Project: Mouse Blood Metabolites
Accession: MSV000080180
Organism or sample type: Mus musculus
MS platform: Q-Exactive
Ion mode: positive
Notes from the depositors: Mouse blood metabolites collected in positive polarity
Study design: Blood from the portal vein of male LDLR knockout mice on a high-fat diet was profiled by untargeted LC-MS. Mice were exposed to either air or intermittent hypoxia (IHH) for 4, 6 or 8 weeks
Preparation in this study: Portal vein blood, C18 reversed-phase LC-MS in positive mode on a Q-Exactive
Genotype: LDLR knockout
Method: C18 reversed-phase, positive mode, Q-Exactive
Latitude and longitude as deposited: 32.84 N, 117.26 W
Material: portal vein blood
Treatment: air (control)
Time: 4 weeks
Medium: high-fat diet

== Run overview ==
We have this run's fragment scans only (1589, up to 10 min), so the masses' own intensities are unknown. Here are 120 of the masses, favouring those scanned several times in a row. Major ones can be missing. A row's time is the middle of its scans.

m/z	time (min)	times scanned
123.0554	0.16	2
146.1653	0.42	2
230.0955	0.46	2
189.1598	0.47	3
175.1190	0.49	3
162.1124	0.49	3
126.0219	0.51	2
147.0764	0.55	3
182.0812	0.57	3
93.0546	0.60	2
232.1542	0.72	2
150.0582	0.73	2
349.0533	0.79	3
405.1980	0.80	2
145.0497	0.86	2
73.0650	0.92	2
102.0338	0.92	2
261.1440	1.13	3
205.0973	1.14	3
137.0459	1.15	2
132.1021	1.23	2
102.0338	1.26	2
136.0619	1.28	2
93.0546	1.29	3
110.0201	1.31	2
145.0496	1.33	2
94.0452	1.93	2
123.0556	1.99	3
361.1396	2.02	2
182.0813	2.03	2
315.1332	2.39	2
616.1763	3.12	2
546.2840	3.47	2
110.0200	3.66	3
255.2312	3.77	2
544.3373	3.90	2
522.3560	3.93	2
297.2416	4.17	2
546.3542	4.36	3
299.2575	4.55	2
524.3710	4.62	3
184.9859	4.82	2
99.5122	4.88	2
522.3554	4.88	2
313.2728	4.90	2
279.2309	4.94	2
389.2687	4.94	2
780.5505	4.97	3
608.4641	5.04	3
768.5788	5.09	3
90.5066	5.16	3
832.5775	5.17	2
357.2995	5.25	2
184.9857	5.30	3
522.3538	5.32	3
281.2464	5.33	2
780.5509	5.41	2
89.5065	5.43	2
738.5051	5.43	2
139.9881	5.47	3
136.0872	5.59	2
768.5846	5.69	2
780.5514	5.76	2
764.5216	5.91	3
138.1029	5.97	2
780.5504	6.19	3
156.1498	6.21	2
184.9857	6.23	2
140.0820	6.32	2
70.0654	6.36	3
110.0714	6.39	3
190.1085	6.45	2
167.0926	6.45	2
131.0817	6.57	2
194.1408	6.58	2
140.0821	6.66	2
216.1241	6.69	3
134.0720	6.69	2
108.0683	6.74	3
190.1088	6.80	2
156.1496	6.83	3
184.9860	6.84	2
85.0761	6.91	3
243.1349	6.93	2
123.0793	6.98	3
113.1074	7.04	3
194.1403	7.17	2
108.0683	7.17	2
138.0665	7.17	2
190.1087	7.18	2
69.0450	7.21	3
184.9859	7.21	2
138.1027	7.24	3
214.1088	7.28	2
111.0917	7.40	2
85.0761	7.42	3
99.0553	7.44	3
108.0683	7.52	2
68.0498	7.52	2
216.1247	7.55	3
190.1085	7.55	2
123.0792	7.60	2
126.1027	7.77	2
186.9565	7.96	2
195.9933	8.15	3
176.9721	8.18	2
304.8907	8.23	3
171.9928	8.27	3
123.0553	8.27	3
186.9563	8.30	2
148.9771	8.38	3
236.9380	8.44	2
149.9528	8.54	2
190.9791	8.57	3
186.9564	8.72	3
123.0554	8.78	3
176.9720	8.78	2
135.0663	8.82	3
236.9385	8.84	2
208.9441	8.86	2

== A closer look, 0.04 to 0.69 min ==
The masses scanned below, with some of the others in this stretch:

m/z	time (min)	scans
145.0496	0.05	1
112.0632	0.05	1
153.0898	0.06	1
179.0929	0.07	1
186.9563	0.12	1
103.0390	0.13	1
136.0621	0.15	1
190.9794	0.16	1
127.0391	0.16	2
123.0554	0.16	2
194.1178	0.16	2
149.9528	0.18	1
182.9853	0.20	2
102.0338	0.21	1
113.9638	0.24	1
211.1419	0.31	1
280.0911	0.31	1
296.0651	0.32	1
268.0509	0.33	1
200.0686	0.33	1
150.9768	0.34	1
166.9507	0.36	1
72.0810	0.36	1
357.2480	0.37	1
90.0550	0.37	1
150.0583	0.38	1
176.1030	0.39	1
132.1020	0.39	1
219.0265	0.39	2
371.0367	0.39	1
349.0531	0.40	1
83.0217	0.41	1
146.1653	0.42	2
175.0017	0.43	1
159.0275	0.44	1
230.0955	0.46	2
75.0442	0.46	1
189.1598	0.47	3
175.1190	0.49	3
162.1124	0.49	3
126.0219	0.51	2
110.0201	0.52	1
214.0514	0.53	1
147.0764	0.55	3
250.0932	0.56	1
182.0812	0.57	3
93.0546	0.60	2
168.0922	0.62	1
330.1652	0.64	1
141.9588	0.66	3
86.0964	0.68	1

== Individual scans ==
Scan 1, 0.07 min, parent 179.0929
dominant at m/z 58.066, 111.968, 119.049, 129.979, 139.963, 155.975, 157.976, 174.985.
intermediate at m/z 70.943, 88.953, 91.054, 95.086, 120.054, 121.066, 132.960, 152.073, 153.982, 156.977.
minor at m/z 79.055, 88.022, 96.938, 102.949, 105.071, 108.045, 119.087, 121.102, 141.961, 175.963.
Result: Best ion formula, uncertain: C8H11N4O+. This scan alone may not settle the call. Much of the strong signal is not assigned to this ion.

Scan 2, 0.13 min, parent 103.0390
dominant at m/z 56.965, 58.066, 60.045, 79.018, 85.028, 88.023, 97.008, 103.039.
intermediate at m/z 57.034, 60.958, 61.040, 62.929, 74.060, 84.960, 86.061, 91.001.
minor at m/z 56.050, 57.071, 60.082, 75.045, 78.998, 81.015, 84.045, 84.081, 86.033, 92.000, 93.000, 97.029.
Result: C4H7O3+; most likely C4H6O3 as [M+H]+. No structure assigned. Much of the strong signal is not assigned to this ion.

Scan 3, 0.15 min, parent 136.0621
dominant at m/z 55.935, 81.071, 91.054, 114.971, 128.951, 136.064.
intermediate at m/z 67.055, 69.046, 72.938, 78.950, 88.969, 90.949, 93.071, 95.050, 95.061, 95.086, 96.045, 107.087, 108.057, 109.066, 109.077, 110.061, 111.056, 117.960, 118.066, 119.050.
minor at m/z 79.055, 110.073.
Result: Best ion formula, uncertain: C5H6N5+. This spectrum alone may not be enough to confirm it. Much of the strong signal is not assigned to this ion.

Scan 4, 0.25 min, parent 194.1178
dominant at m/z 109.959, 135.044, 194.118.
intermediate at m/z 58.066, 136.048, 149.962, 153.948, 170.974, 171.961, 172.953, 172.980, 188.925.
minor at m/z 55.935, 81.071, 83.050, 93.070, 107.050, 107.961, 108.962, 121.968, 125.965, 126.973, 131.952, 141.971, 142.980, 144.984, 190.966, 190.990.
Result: Best ion formula, uncertain: C11H16NO2+.

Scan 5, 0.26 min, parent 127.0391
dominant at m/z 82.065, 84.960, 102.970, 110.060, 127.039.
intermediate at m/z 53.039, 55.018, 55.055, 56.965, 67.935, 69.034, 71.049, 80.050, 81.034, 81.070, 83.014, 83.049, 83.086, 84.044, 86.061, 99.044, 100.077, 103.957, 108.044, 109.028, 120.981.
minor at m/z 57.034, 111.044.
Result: The ion is C6H7O3+. This scan alone may not settle the call. Much of the strong signal is not assigned to this ion.

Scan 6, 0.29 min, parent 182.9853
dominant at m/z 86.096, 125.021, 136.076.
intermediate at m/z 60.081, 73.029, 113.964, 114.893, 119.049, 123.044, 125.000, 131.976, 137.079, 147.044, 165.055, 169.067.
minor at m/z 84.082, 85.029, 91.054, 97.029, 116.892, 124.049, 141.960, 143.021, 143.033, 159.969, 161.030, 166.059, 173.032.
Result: Likely inorganic or metal-containing ion. This scan alone may not settle the call. Estimated probability 0.78.

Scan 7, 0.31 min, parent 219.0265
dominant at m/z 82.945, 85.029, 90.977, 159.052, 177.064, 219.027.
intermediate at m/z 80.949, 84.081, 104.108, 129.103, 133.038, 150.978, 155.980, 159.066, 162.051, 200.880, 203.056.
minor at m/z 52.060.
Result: By mass alone: 85.029 C4H5O2+.

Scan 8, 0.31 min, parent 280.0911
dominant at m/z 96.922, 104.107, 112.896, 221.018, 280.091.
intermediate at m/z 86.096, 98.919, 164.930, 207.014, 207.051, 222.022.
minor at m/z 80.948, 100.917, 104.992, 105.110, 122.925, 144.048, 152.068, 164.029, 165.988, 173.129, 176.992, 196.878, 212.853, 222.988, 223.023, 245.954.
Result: Mass differences fit C3H9N to 221.018. By mass alone: 86.096 C5H12N+. Often a marker: 86.096 (leucine or isoleucine immonium); isomers are possible.

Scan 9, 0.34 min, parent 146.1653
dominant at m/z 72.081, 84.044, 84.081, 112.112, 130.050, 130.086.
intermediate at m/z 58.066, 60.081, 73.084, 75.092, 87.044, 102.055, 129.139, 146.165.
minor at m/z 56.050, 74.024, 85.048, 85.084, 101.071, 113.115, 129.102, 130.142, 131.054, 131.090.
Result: [M+H]+ of C7H19N3: spermidine, NCCCCNCCCN. Much of the strong signal is not assigned to this ion.

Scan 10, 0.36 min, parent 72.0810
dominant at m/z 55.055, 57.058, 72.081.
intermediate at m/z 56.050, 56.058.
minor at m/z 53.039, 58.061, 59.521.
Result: Best ion formula, uncertain: C4H10N+. Possibly formed in the source. Estimated probability 0.87.
Annotated peaks:
  72.081 precursor
  56.050 C3H6N+ (CH4 lost)
  55.055 C4H7+ (NH3 lost)

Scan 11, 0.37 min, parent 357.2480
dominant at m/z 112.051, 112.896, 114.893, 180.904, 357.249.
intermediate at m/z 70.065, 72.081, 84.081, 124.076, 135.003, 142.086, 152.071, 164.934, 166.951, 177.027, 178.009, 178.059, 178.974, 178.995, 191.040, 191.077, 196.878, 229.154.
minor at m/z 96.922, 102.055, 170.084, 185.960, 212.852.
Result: Best ion formula, uncertain: C17H33N4O4+. This spectrum alone may not be enough to confirm it.

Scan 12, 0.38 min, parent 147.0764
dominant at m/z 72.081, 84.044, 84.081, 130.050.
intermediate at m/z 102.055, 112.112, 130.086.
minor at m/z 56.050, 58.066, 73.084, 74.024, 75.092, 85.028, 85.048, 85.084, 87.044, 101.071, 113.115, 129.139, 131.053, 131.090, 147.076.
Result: [M+H]+ of C5H10N2O3, probably Glutamine, NC(=O)CCC(N)C(=O)O. Estimated probability 0.88. Class: Carboxylic acids and derivatives.
Chance of each structure for C5H10N2O3 [M+H]+:
  Glutamine, NC(=O)CCC(N)C(=O)O, p=88%
  something else, p=12%
Annotated peaks:
  147.076 precursor
  130.050 C5H8NO3+ (NH3 lost)
  102.055 C4H8NO2+ (CH3NO lost)
  101.071 C4H9N2O+ (CH2O2 lost)
  84.044 C4H6NO+ (CH5NO2 lost)
  72.081 C4H10N+ (CHNO3 lost)

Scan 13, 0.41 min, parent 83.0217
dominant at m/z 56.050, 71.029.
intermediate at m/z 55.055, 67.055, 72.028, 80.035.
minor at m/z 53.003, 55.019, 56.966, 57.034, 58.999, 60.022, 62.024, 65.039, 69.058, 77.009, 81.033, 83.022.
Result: Best ion formula, uncertain: CH4N2NaO+. This spectrum alone may not be enough to confirm it. Much of the strong signal is not assigned to this ion.

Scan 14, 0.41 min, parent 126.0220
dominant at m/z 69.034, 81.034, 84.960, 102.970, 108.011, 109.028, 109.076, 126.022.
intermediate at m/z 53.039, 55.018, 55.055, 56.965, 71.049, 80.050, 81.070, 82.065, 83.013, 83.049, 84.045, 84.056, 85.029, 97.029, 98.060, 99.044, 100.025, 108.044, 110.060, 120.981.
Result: Best ion formula, uncertain: C2H8NO3S+. Much of the strong signal is not assigned to this ion.

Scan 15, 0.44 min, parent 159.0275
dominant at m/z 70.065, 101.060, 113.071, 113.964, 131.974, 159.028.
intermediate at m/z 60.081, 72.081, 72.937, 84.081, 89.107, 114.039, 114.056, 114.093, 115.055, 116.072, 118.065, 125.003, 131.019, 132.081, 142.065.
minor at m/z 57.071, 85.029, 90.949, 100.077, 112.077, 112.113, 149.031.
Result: Best ion formula, uncertain: C5H4N4NaO+. This ion alone may not settle the call. Much of the strong signal is not assigned to this ion.

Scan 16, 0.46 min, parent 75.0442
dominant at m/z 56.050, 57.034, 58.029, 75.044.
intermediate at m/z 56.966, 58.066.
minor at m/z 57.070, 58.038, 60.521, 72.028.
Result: C3H7O2+; most likely C3H6O2 as [M+H]+. No structure assigned. Estimated probability 1.00.
Chance of each structure for C3H6O2 [M+H]+:
  Hydroxyacetone, CC(=O)CO, p=24%
  propionate, CCC(=O)O, p=10%
  Reuterin, O=CCCO, p=7%
  oxido(propylidene)oxidanium, CCC=[O+][O-], p=4%
  something else, p=55%
Annotated peaks:
  75.044 precursor
  57.034 C3H5O+ (H2O lost)

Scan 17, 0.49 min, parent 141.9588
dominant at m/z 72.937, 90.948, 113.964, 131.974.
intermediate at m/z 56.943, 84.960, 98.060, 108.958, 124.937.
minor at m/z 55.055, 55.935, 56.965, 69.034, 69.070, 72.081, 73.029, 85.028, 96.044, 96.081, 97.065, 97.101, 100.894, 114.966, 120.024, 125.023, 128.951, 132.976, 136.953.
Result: Likely inorganic or metal-containing ion. Estimated probability 0.80.

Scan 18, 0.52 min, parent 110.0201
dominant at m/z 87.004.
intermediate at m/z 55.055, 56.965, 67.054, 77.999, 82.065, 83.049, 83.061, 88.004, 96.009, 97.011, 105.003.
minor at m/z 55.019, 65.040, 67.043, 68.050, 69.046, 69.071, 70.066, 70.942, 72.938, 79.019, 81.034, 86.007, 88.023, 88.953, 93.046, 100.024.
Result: Likely inorganic or metal-containing ion. Estimated probability 0.91.

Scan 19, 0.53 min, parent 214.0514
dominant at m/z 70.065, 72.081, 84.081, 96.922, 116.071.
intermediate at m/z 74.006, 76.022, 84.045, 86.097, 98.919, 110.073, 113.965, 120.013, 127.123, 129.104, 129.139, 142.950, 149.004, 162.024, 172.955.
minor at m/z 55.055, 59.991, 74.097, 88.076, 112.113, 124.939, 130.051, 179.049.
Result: By mass alone: 116.071 C5H10NO2+, 84.081 C5H10N+. Often a marker: 84.081 (lysine or pipecolate immonium); isomers are possible.

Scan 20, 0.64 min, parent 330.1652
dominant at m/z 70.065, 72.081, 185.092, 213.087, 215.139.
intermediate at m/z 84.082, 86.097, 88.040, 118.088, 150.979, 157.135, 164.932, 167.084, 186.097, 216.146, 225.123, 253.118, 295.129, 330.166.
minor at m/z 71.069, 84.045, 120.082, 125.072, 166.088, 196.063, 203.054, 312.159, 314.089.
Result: Tentatively Asp-Pro-Val, CC(C)C(NC(=O)C1CCCN1C(=O)C(N)CC(=O)O)C(=O)O or a related isomer (C14H23N3O6, [M+H]+). Estimated probability 0.66. Class: Carboxylic acids and derivatives.
Annotated peaks:
  330.166 precursor
  295.129 C14H19N2O5+ (H2O + NH3 lost)
  253.118 C12H17N2O4+ (C2H7NO2 lost)
  225.123 C11H17N2O3+
  215.139 C10H19N2O3+
  213.087 C9H13N2O4+
  185.092 C8H13N2O3+
  88.040 C3H6NO2+
  86.097 C5H12N+
  84.082 C5H10N+
  72.081 C4H10N+
  70.065 C4H8N+

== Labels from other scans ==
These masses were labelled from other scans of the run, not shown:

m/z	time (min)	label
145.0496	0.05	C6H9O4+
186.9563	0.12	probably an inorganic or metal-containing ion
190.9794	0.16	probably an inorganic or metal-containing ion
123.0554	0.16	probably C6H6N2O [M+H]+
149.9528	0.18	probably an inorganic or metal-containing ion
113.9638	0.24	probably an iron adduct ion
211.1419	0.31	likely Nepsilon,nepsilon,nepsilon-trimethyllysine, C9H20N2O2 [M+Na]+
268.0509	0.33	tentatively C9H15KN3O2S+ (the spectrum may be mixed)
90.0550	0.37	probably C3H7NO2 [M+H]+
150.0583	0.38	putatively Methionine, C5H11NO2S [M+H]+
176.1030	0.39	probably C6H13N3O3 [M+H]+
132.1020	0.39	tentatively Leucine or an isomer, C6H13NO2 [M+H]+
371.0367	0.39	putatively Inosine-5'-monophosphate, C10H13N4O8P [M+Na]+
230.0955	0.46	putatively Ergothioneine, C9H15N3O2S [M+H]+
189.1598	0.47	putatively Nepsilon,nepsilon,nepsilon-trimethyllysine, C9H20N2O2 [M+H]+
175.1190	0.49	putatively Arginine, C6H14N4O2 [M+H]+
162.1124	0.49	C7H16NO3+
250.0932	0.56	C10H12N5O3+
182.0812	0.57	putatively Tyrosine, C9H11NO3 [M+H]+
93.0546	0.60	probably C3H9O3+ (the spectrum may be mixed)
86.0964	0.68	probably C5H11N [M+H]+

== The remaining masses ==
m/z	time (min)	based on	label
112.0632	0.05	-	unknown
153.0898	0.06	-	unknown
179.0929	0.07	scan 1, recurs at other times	tentatively C8H11N4O+ (the spectrum may be mixed) (perhaps background, or a peak's tail)
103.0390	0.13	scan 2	probably C4H6O3 [M+H]+ (the spectrum may be mixed)
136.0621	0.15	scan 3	tentatively C5H6N5+ (the spectrum may be mixed)
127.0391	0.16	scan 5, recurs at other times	probably C6H7O3+ (the spectrum may be mixed) (perhaps background, or a peak's tail)
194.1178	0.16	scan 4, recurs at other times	tentatively C11H16NO2+ (perhaps background, or a peak's tail)
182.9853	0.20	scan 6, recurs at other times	probably an inorganic or metal-containing ion (perhaps background, or a peak's tail)
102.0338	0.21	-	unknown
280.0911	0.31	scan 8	unknown
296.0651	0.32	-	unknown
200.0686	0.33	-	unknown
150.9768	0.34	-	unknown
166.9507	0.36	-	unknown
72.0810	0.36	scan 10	tentatively C4H10N+
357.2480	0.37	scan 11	tentatively C17H33N4O4+
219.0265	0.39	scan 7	unknown
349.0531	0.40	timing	probably [M+H]+ of the molecule that gives 371.0367 (putatively Inosine-5'-monophosphate)
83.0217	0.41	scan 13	tentatively CH4N2NaO+ (the spectrum may be mixed)
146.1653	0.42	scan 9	likely spermidine, C7H19N3 [M+H]+ (the spectrum may be mixed)
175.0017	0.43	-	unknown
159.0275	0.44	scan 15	tentatively C5H4N4NaO+ (the spectrum may be mixed)
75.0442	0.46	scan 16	probably C3H6O2 [M+H]+
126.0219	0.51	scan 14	tentatively C2H8NO3S+ (the spectrum may be mixed)
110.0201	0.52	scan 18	probably an inorganic or metal-containing ion
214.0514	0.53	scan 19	unknown
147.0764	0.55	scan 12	likely Glutamine, C5H10N2O3 [M+H]+
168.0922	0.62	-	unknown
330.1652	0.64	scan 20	tentatively Asp-Pro-Val or an isomer, C14H23N3O6 [M+H]+
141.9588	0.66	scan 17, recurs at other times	probably an inorganic or metal-containing ion (perhaps background, or a peak's tail)

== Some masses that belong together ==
- At 0.39 min, 2 masses probably come from one molecule, putatively Inosine-5'-monophosphate (C10H13N4O8P): 371.0367 [M+Na]+ and 349.0531 [M+H]+.